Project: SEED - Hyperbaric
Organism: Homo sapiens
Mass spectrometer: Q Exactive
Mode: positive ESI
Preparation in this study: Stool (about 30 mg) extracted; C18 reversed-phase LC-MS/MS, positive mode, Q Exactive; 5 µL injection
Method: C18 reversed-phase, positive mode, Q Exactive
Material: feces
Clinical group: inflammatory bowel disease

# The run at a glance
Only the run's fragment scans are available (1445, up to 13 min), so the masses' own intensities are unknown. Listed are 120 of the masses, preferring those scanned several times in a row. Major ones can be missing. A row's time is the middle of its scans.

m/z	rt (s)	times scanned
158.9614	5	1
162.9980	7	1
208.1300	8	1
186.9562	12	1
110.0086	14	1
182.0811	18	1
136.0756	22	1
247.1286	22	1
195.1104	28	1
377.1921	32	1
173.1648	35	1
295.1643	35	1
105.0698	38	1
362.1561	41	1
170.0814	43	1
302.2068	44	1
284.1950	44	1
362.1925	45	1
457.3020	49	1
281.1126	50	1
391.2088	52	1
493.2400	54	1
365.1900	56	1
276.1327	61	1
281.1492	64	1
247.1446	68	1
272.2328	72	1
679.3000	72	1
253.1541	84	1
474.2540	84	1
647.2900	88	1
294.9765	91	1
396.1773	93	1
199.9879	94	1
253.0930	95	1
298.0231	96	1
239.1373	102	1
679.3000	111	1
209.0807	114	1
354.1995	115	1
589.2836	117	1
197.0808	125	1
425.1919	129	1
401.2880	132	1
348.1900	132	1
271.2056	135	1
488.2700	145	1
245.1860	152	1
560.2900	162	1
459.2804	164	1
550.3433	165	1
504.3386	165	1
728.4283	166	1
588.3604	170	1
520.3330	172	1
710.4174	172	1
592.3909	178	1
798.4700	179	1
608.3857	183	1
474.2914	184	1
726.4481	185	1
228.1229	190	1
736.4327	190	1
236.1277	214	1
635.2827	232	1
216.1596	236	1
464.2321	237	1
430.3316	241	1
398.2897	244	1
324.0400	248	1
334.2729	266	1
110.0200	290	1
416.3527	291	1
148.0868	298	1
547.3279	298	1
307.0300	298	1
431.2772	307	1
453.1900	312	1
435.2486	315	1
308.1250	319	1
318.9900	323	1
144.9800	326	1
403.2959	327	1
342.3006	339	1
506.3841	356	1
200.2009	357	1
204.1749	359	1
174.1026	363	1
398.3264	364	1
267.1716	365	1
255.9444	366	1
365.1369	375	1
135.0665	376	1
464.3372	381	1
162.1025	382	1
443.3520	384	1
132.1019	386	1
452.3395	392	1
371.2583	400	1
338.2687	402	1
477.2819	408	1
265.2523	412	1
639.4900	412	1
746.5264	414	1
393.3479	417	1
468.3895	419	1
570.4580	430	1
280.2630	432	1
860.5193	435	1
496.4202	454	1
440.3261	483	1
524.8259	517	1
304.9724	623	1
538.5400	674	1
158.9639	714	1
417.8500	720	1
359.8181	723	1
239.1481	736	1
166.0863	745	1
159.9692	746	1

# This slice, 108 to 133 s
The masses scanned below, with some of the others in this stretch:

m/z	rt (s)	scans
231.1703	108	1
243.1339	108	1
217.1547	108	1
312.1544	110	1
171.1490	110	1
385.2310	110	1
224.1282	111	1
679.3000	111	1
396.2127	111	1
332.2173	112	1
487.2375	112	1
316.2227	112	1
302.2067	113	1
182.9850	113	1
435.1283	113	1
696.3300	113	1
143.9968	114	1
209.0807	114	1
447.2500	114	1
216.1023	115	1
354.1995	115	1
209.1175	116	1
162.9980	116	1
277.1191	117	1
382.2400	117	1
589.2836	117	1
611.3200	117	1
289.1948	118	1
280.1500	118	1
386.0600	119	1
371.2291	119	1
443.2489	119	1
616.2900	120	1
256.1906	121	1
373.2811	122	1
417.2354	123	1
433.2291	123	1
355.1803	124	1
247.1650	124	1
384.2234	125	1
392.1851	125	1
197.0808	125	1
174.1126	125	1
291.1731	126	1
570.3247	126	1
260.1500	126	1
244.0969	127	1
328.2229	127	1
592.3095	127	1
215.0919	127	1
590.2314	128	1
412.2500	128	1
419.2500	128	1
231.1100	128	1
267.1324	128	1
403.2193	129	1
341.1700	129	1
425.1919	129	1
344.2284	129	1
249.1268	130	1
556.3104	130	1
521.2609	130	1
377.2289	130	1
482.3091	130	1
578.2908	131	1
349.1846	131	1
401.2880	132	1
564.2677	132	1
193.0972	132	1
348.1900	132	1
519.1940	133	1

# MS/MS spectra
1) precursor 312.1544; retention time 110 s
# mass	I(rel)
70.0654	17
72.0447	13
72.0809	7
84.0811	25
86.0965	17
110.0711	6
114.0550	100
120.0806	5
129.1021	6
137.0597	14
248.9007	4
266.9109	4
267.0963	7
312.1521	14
Small ions: 120.0806 C8H10N+, 114.0550 C5H8NO2+, 110.0711 C5H8N3+, 86.0965 C5H12N+, 84.0811 C5H10N+, 72.0809 C4H10N+, 72.0447 C3H6NO+, 70.0654 C4H8N+. Commonly read as 86.0965 (leucine or isoleucine immonium), 84.0811 (lysine or pipecolate immonium), 70.0654 (proline immonium), though other structures fit.

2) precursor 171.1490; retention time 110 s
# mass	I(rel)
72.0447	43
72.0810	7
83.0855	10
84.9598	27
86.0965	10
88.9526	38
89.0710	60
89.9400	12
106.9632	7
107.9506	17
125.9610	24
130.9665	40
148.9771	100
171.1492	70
Best ion formula, uncertain: C9H19N2O+. Some main peaks are unassigned, so the spectrum may be mixed.

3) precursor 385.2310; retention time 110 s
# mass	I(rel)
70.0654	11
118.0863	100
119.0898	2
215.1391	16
Formula candidates: C17H34N2NaO6+ 0.17. Small ions: 118.0863 C5H12NO2+, 70.0654 C4H8N+.

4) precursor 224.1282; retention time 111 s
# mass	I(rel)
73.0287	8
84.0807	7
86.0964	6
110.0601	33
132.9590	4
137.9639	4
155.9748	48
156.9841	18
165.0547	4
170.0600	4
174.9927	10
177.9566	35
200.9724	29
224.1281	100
Best ion formula, uncertain: C12H18NO3+. This spectrum alone may not be enough to confirm it.

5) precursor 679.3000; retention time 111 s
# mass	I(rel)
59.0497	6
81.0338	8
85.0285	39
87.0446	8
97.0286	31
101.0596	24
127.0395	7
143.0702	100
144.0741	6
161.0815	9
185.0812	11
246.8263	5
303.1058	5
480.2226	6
Small ions: 143.0702 C7H11O3+, 127.0395 C6H7O3+, 97.0286 C5H5O2+, 87.0446 C4H7O2+, 85.0285 C4H5O2+, 81.0338 C5H5O+, 59.0497 C3H7O+.

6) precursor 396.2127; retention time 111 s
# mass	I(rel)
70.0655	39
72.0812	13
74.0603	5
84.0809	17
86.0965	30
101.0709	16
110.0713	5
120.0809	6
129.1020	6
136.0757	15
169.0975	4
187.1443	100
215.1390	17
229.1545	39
Ion C19H30N3O6+, likely [M+H]+ of C19H29N3O6; structure open.
Ranked candidates for C19H29N3O6 [M+H]+: Thr-Leu-Tyr, CC(C)CC(NC(=O)C(N)C(C)O)C(=O)NC(Cc1ccc(O)cc1)C(=O)O 27%; Thr-Ile-Tyr, CCC(C)C(NC(=O)C(N)C(C)O)C(=O)NC(Cc1ccc(O)cc1)C(=O)O 11%; not listed 62%
Peak assignments: m/z 229.1545 C11H21N2O3+; m/z 215.1390 C10H19N2O3+; m/z 187.1443 C9H19N2O2+; m/z 169.0975 C8H13N2O2+; m/z 136.0757 C8H10NO+; m/z 129.1020 C6H13N2O+; m/z 120.0809 C8H10N+; m/z 110.0713 C5H8N3+; m/z 101.0709 C4H9N2O+; m/z 86.0965 C5H12N+; m/z 84.0809 C5H10N+; m/z 74.0603 C3H8NO+; m/z 72.0812 C4H10N+; m/z 70.0655 C4H8N+

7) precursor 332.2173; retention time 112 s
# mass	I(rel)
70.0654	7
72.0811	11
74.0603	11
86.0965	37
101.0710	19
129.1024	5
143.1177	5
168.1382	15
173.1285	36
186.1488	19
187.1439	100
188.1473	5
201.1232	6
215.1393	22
Ion C15H30N3O5+, likely [M+H]+ of C15H29N3O5; structure open.
Ranked candidates for C15H29N3O5 [M+H]+: Thr-Val-Leu, CC(C)CC(NC(=O)C(NC(=O)C(N)C(C)O)C(C)C)C(=O)O 20%; Thr-Val-Ile, CCC(C)C(NC(=O)C(NC(=O)C(N)C(C)O)C(C)C)C(=O)O 14%; not listed 66%
Peak assignments: m/z 215.1393 C10H19N2O3+; m/z 201.1232 C9H17N2O3+; m/z 187.1439 C9H19N2O2+; m/z 186.1488 C10H20NO2+; m/z 173.1285 C8H17N2O2+; m/z 168.1382 C10H18NO+; m/z 143.1177 C7H15N2O+; m/z 129.1024 C6H13N2O+; m/z 101.0710 C4H9N2O+; m/z 86.0965 C5H12N+; m/z 74.0603 C3H8NO+; m/z 72.0811 C4H10N+; m/z 70.0654 C4H8N+

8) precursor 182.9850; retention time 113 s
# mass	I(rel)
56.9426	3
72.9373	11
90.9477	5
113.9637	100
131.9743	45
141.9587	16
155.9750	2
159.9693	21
Reads as inorganic or metal-containing ion.

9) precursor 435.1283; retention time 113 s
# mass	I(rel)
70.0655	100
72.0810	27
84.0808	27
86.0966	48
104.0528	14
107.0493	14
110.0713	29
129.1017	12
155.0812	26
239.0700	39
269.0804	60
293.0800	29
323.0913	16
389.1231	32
Losses from the precursor: CH2O2 to 389.1231. Small ions: 110.0713 C5H8N3+, 107.0493 C7H7O+, 86.0966 C5H12N+, 84.0808 C5H10N+, 72.0810 C4H10N+, 70.0655 C4H8N+. Commonly read as 110.0713 (histidine immonium), 86.0966 (leucine or isoleucine immonium), 84.0808 (lysine or pipecolate immonium), though other structures fit.

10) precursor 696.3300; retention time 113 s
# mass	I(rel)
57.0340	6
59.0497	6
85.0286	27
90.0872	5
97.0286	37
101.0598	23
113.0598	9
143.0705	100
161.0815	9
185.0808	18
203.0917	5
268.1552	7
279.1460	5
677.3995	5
Best ion formula, uncertain: C27H54NO19+.
Peak assignments: m/z 268.1552 C14H22NO4+; m/z 203.0917 C9H15O5+; m/z 185.0808 C9H13O4+; m/z 161.0815 C7H13O4+; m/z 143.0705 C7H11O3+; m/z 113.0598 C6H9O2+; m/z 101.0598 C5H9O2+; m/z 97.0286 C5H5O2+; m/z 85.0286 C4H5O2+; m/z 59.0497 C3H7O+; m/z 57.0340 C3H5O+

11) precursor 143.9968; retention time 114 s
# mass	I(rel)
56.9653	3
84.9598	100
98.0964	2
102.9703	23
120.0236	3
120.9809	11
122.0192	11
Reads as inorganic or metal-containing ion.

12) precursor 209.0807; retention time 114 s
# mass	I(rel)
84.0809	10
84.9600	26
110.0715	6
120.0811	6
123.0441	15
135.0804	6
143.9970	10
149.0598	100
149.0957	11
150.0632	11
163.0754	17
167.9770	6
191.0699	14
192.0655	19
Losses from the precursor: H2O to 191.0699, CH2O2 to 163.0754, C2H4O2 to 149.0598. Small ions: 123.0441 C7H7O2+.

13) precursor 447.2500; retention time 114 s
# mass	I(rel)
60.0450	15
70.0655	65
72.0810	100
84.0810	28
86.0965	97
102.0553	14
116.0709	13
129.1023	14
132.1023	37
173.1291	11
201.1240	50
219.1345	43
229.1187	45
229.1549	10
Formula candidates: C24H35N2O6+ 0.19. Small ions: 132.1023 C6H14NO2+, 129.1023 C6H13N2O+, 116.0709 C5H10NO2+, 102.0553 C4H8NO2+, 86.0965 C5H12N+, 84.0810 C5H10N+, 72.0810 C4H10N+, 70.0655 C4H8N+, 60.0450 C2H6NO+. Commonly read as 86.0965 (leucine or isoleucine immonium), 84.0810 (lysine or pipecolate immonium), 70.0655 (proline immonium), though other structures fit.

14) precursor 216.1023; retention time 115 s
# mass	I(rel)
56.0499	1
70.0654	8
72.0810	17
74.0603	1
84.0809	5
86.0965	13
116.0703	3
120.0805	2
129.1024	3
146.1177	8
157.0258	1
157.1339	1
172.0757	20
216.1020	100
Best ion formula, uncertain: C13H14NO2+.

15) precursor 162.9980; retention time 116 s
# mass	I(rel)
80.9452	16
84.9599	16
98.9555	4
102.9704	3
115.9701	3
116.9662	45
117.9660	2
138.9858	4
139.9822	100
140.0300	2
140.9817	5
Reads as inorganic or metal-containing ion.

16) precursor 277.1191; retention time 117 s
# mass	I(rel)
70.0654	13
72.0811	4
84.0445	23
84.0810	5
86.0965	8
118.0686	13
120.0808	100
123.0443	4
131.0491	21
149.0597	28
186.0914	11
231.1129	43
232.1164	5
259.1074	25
[M+H]+ of C14H16N2O4; a weak lead is 3-(5-benzyl-3,6-dioxopiperazin-2-yl)propanoic acid, O=C(O)CCC1NC(=O)C(Cc2ccccc2)NC1=O or something close to it.
Peak assignments: m/z 259.1074 C14H15N2O3+ (loss of H2O); m/z 231.1129 C13H15N2O2+ (loss of CH2O2); m/z 186.0914 C12H12NO+ (loss of C2H5NO3); m/z 149.0597 C9H9O2+; m/z 131.0491 C9H7O+; m/z 123.0443 C7H7O2+; m/z 120.0808 C8H10N+; m/z 86.0965 C5H12N+; m/z 84.0810 C5H10N+; m/z 84.0445 C4H6NO+; m/z 70.0654 C4H8N+

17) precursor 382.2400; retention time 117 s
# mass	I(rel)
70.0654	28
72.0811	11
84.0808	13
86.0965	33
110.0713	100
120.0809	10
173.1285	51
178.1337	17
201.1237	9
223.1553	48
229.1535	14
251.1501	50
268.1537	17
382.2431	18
Small ions: 120.0809 C8H10N+, 110.0713 C5H8N3+, 86.0965 C5H12N+, 84.0808 C5H10N+, 72.0811 C4H10N+, 70.0654 C4H8N+. Commonly read as 110.0713 (histidine immonium), 86.0965 (leucine or isoleucine immonium), 70.0654 (proline immonium), though other structures fit.

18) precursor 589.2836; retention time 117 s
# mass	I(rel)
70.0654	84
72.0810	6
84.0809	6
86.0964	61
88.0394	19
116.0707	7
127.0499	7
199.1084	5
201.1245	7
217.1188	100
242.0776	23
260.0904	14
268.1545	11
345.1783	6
Small ions: 127.0499 C5H7N2O2+, 116.0707 C5H10NO2+, 88.0394 C3H6NO2+, 86.0964 C5H12N+, 84.0809 C5H10N+, 72.0810 C4H10N+, 70.0654 C4H8N+. Commonly read as 86.0964 (leucine or isoleucine immonium), 70.0654 (proline immonium), though other structures fit.

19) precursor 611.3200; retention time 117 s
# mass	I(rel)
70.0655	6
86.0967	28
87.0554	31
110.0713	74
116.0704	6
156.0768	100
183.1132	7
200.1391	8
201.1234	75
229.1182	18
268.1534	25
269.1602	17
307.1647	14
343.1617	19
Small ions: 156.0768 C6H10N3O2+, 116.0704 C5H10NO2+, 110.0713 C5H8N3+, 87.0554 C3H7N2O+, 86.0967 C5H12N+, 70.0655 C4H8N+. Commonly read as 110.0713 (histidine immonium), 86.0967 (leucine or isoleucine immonium), though other structures fit.

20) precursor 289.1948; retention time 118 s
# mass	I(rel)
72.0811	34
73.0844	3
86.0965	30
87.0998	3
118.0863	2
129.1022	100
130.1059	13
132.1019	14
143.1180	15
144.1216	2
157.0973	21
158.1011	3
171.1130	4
Formula candidates: C14H29N2O2S+ 0.63. If right, neutral C14H28N2O2S, [M+H]+. Under C14H29N2O2S+: fragment formulas: 157.0973 C7H13N2O2+, 143.1180 C7H15N2O+, 132.1019 C6H14NO2+, 129.1022 C6H13N2O+, 86.0965 C5H12N+, 72.0811 C4H10N+.

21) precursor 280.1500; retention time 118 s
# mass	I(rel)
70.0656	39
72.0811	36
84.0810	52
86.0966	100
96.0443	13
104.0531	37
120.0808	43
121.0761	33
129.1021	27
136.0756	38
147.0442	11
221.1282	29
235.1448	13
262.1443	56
Small ions: 96.0443 C5H6NO+, 86.0966 C5H12N+, 84.0810 C5H10N+, 72.0811 C4H10N+, 70.0656 C4H8N+. Commonly read as 86.0966 (leucine or isoleucine immonium), 84.0810 (lysine or pipecolate immonium), 70.0656 (proline immonium), though other structures fit.

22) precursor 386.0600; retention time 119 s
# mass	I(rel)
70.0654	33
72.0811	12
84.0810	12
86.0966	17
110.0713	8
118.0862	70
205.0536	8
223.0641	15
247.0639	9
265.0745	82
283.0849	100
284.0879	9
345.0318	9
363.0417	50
Small ions: 118.0862 C5H12NO2+, 110.0713 C5H8N3+, 86.0966 C5H12N+, 84.0810 C5H10N+, 72.0811 C4H10N+, 70.0654 C4H8N+. Commonly read as 86.0966 (leucine or isoleucine immonium), 70.0654 (proline immonium), though other structures fit.

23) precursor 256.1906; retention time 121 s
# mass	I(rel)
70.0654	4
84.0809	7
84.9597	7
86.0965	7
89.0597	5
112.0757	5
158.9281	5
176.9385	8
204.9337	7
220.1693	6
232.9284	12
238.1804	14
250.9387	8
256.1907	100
Ion C14H26NO3+, likely [M+H]+ of C14H25NO3; structure open.

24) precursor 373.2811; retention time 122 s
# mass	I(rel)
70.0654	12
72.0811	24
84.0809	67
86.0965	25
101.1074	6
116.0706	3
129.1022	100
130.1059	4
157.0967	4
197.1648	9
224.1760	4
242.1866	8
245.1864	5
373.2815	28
[M+H]+ of C18H36N4O4; a weak lead is Lys-Ile-Leu, CCC(C)C(NC(=O)C(N)CCCCN)C(=O)NC(CC(C)C)C(=O)O or something close to it. Class: Polypeptides.
Peak assignments: m/z 373.2815 C18H37N4O4+ precursor; m/z 245.1864 C12H25N2O3+; m/z 242.1866 C12H24N3O2+; m/z 197.1648 C11H21N2O+; m/z 157.0967 C7H13N2O2+; m/z 129.1022 C6H13N2O+; m/z 101.1074 C5H13N2+; m/z 86.0965 C5H12N+; m/z 84.0809 C5H10N+; m/z 72.0811 C4H10N+; m/z 70.0654 C4H8N+

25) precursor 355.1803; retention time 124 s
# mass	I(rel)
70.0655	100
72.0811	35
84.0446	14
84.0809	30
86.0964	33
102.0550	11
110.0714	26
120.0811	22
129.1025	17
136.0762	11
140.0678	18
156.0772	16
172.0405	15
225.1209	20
Formula candidates: C16H27N4O3S+ 0.09. Small ions: 136.0762 C8H10NO+, 129.1025 C6H13N2O+, 120.0811 C8H10N+, 110.0714 C5H8N3+, 102.0550 C4H8NO2+, 86.0964 C5H12N+, 84.0809 C5H10N+, 84.0446 C4H6NO+, 72.0811 C4H10N+, 70.0655 C4H8N+. Commonly read as 120.0811 (phenylalanine immonium), 110.0714 (histidine immonium), 86.0964 (leucine or isoleucine immonium), though other structures fit.

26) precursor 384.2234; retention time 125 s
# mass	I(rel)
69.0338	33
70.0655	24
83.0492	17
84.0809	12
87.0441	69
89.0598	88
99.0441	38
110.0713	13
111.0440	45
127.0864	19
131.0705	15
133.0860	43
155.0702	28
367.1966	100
Best ion formula, uncertain: C16H34NO9+.
Peak assignments: m/z 367.1966 C16H31O9+ (loss of NH3); m/z 155.0702 C8H11O3+; m/z 133.0860 C6H13O3+; m/z 131.0705 C6H11O3+; m/z 111.0440 C6H7O2+; m/z 99.0441 C5H7O2+; m/z 89.0598 C4H9O2+; m/z 87.0441 C4H7O2+; m/z 83.0492 C5H7O+; m/z 69.0338 C4H5O+

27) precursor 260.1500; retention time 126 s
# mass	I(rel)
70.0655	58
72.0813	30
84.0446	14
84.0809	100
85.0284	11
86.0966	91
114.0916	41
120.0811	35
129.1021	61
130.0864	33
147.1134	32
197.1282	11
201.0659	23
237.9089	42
Ion C12H22NO5+, likely [M+H]+ of C12H21NO5; structure open.
Peak assignments: m/z 130.0864 C6H12NO2+; m/z 120.0811 C8H10N+; m/z 114.0916 C6H12NO+; m/z 86.0966 C5H12N+; m/z 85.0284 C4H5O2+; m/z 84.0809 C5H10N+; m/z 84.0446 C4H6NO+; m/z 72.0813 C4H10N+; m/z 70.0655 C4H8N+

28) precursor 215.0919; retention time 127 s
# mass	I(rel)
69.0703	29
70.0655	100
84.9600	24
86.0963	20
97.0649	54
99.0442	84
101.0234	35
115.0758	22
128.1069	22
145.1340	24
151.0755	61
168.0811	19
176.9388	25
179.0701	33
Losses from the precursor: 2 H2O to 179.0701, CH2O2 + H2O to 151.0755. Small ions: 115.0758 C6H11O2+, 101.0234 C4H5O3+, 99.0442 C5H7O2+, 97.0649 C6H9O+, 70.0655 C4H8N+, 69.0703 C5H9+. Commonly read as 70.0655 (proline immonium), though other structures fit.

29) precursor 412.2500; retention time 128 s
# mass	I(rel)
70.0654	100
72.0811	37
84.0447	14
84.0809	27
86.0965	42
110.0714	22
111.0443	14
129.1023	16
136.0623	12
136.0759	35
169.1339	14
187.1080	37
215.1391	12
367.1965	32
Small ions: 169.1339 C9H17N2O+, 136.0759 C8H10NO+, 129.1023 C6H13N2O+, 111.0443 C6H7O2+, 110.0714 C5H8N3+, 86.0965 C5H12N+, 84.0809 C5H10N+, 84.0447 C4H6NO+, 72.0811 C4H10N+, 70.0654 C4H8N+. Commonly read as 136.0759 (tyrosine immonium), 110.0714 (histidine immonium), 86.0965 (leucine or isoleucine immonium), though other structures fit.

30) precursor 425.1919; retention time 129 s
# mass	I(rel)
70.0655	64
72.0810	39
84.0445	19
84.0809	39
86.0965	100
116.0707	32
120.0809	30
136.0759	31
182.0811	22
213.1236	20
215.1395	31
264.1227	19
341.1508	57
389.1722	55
Ion C20H29N2O8+, likely [M+H]+ of C20H28N2O8; structure open. Class: Carboxylic acids and derivatives.
Ranked candidates for C20H28N2O8 [M+H]+: O=C(CNC(Cc1ccccc1)C(=O)N1CCCC1C(=O)O)C(O)C(O)C(O)CO (in silico) 12%; O=C(O)C1CCCN1C(=O)C(Cc1ccccc1)NCC1(O)OC(CO)C(O)C1O (in silico) 4%; not listed 84%
Peak assignments: m/z 389.1722 C20H25N2O6+ (loss of 2 H2O); m/z 341.1508 C19H21N2O4+; m/z 264.1227 C14H18NO4+; m/z 215.1395 C10H19N2O3+; m/z 213.1236 C10H17N2O3+; m/z 182.0811 C9H12NO3+; m/z 136.0759 C8H10NO+; m/z 120.0809 C8H10N+; m/z 116.0707 C5H10NO2+; m/z 86.0965 C5H12N+; m/z 84.0809 C5H10N+; m/z 84.0445 C4H6NO+; m/z 72.0810 C4H10N+; m/z 70.0655 C4H8N+

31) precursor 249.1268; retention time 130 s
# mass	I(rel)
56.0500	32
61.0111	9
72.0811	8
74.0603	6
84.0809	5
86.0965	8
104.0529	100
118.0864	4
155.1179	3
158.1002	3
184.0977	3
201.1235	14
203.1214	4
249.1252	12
[M+H]+, C10H20N2O3S, CSCCC(N)C(=O)NC(C(=O)O)C(C)C, met-val [level 2].
Peak assignments: m/z 249.1252 C10H21N2O3S+ precursor; m/z 203.1214 C9H19N2OS+ (loss of CH2O2); m/z 201.1235 C9H17N2O3+ (loss of CH4S); m/z 184.0977 C9H14NO3+; m/z 158.1002 C8H16NS+ (loss of C2H5NO3); m/z 155.1179 C8H15N2O+ (loss of C2H6O2S); m/z 118.0864 C5H12NO2+ (*NC(C(=O)O)C(C)C); m/z 104.0529 C4H10NS+ (*C(N)CCSC); m/z 86.0965 C5H12N+; m/z 84.0809 C5H10N+; m/z 74.0603 C3H8NO+; m/z 72.0811 C4H10N+ valine immonium; m/z 61.0111 C2H5S+; m/z 56.0500 C3H6N+

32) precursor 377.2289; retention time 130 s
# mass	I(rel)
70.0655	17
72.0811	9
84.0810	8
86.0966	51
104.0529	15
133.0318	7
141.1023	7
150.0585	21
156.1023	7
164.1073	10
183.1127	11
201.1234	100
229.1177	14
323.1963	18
Losses from the precursor: 3 H2O to 323.1963. Small ions: 164.1073 C10H14NO+, 156.1023 C8H14NO2+, 141.1023 C7H13N2O+, 86.0966 C5H12N+, 84.0810 C5H10N+, 72.0811 C4H10N+, 70.0655 C4H8N+. Commonly read as 86.0966 (leucine or isoleucine immonium), 70.0655 (proline immonium), though other structures fit.

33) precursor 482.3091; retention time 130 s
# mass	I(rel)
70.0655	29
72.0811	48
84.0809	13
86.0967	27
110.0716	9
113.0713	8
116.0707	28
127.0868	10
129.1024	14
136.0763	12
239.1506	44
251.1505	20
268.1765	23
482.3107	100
Best ion formula, uncertain: C22H40N7O5+.
Peak assignments: m/z 482.3107 C22H40N7O5+ precursor; m/z 268.1765 C12H22N5O2+; m/z 251.1505 C12H19N4O2+; m/z 239.1506 C11H19N4O2+; m/z 136.0763 C8H10NO+; m/z 129.1024 C6H13N2O+; m/z 127.0868 C6H11N2O+; m/z 116.0707 C5H10NO2+; m/z 113.0713 C5H9N2O+; m/z 110.0716 C5H8N3+; m/z 86.0967 C5H12N+; m/z 84.0809 C5H10N+; m/z 72.0811 C4H10N+; m/z 70.0655 C4H8N+

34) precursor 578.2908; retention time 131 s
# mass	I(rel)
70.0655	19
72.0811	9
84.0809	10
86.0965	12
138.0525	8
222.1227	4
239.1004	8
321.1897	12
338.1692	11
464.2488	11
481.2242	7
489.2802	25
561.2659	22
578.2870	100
Formula candidates: C25H44N3O12+ 0.62; C29H44N3O7S+ 0.12. Under C25H44N3O12+: assigned ions: 561.2659 C25H41N2O12+, 489.2802 C23H41N2O9+, 464.2488 C21H38NO10+, 222.1227 C11H16N3O2+, 86.0965 C5H12N+, 84.0809 C5H10N+, 72.0811 C4H10N+, 70.0655 C4H8N+. Losses from the precursor: NH3 to 561.2659.

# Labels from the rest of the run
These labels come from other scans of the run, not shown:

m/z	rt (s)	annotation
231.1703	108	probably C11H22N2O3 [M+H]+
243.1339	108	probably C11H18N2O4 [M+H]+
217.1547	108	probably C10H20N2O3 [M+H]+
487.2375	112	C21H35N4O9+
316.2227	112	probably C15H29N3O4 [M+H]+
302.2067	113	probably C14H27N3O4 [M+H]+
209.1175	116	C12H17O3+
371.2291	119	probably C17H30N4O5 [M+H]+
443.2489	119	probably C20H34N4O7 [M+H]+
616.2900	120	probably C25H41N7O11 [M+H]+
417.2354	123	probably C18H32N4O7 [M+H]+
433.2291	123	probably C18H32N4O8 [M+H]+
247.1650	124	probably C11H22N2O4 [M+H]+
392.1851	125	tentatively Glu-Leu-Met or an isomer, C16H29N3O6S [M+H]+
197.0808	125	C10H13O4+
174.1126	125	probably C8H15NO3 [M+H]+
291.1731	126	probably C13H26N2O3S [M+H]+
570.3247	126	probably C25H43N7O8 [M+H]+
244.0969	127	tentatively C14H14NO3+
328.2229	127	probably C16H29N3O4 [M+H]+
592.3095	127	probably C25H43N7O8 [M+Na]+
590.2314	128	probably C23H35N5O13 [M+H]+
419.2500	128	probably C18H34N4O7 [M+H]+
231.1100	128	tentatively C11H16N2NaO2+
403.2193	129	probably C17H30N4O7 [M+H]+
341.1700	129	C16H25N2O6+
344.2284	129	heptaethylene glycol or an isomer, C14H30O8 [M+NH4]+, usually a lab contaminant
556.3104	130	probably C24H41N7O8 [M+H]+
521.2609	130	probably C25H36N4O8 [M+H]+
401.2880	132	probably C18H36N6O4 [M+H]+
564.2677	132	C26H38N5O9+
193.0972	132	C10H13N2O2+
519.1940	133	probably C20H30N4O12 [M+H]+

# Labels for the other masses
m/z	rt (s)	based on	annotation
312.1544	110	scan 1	not assigned
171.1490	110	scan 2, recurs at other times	tentatively C9H19N2O+ (the spectrum may be mixed) (perhaps background, or a peak's tail)
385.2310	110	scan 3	not assigned
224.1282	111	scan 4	tentatively C12H18NO3+
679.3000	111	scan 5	not assigned
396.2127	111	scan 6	probably C19H29N3O6 [M+H]+
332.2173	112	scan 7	probably C15H29N3O5 [M+H]+
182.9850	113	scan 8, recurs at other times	probably an inorganic or metal-containing ion (perhaps background, or a peak's tail)
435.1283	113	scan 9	not assigned
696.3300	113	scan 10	tentatively C27H54NO19+
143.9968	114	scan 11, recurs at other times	probably an inorganic or metal-containing ion (perhaps background, or a peak's tail)
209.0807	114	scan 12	not assigned
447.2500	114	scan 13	not assigned
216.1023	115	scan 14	tentatively C13H14NO2+
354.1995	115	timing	probably [M+Na]+ of the molecule that gives 332.2173 (C15H29N3O5)
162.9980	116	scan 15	probably an inorganic or metal-containing ion
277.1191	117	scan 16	tentatively 3-(5-benzyl-3,6-dioxopiperazin-2-yl)propanoic acid or an isomer, C14H16N2O4 [M+H]+
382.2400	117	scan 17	not assigned
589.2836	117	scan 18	not assigned
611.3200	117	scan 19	not assigned
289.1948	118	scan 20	not assigned
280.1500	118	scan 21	not assigned
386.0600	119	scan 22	not assigned
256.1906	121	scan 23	probably C14H25NO3 [M+H]+
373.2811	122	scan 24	tentatively Lys-Ile-Leu or an isomer, C18H36N4O4 [M+H]+
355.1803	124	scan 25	not assigned
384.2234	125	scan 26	tentatively C16H34NO9+, in a PEG-type series, so probably a contaminant
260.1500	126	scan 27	probably C12H21NO5 [M+H]+
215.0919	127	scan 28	not assigned
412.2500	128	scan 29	not assigned
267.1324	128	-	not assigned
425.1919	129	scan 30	probably C20H28N2O8 [M+H]+
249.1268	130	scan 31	putatively met-val, C10H20N2O3S [M+H]+
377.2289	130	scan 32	not assigned
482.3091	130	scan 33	tentatively C22H40N7O5+
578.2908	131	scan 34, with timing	probably [M+Na]+ of the molecule that gives 556.3104 (C24H41N7O8)
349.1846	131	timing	probably [M+Na]+ of the molecule that gives 344.2284 (heptaethylene glycol or an isomer), usually a lab contaminant
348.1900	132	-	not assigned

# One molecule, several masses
- At 112 s, 2 masses probably come from one molecule, C15H29N3O5: 332.2173 [M+H]+ and 354.1995 [M+Na]+.
- At 129 s, 2 masses probably come from one molecule, heptaethylene glycol or an isomer (C14H30O8), usually a lab contaminant: 344.2284 [M+NH4]+ and 349.1846 [M+Na]+.
- At 130 s, 2 masses probably come from one molecule, C24H41N7O8: 556.3104 [M+H]+ and 578.2908 [M+Na]+.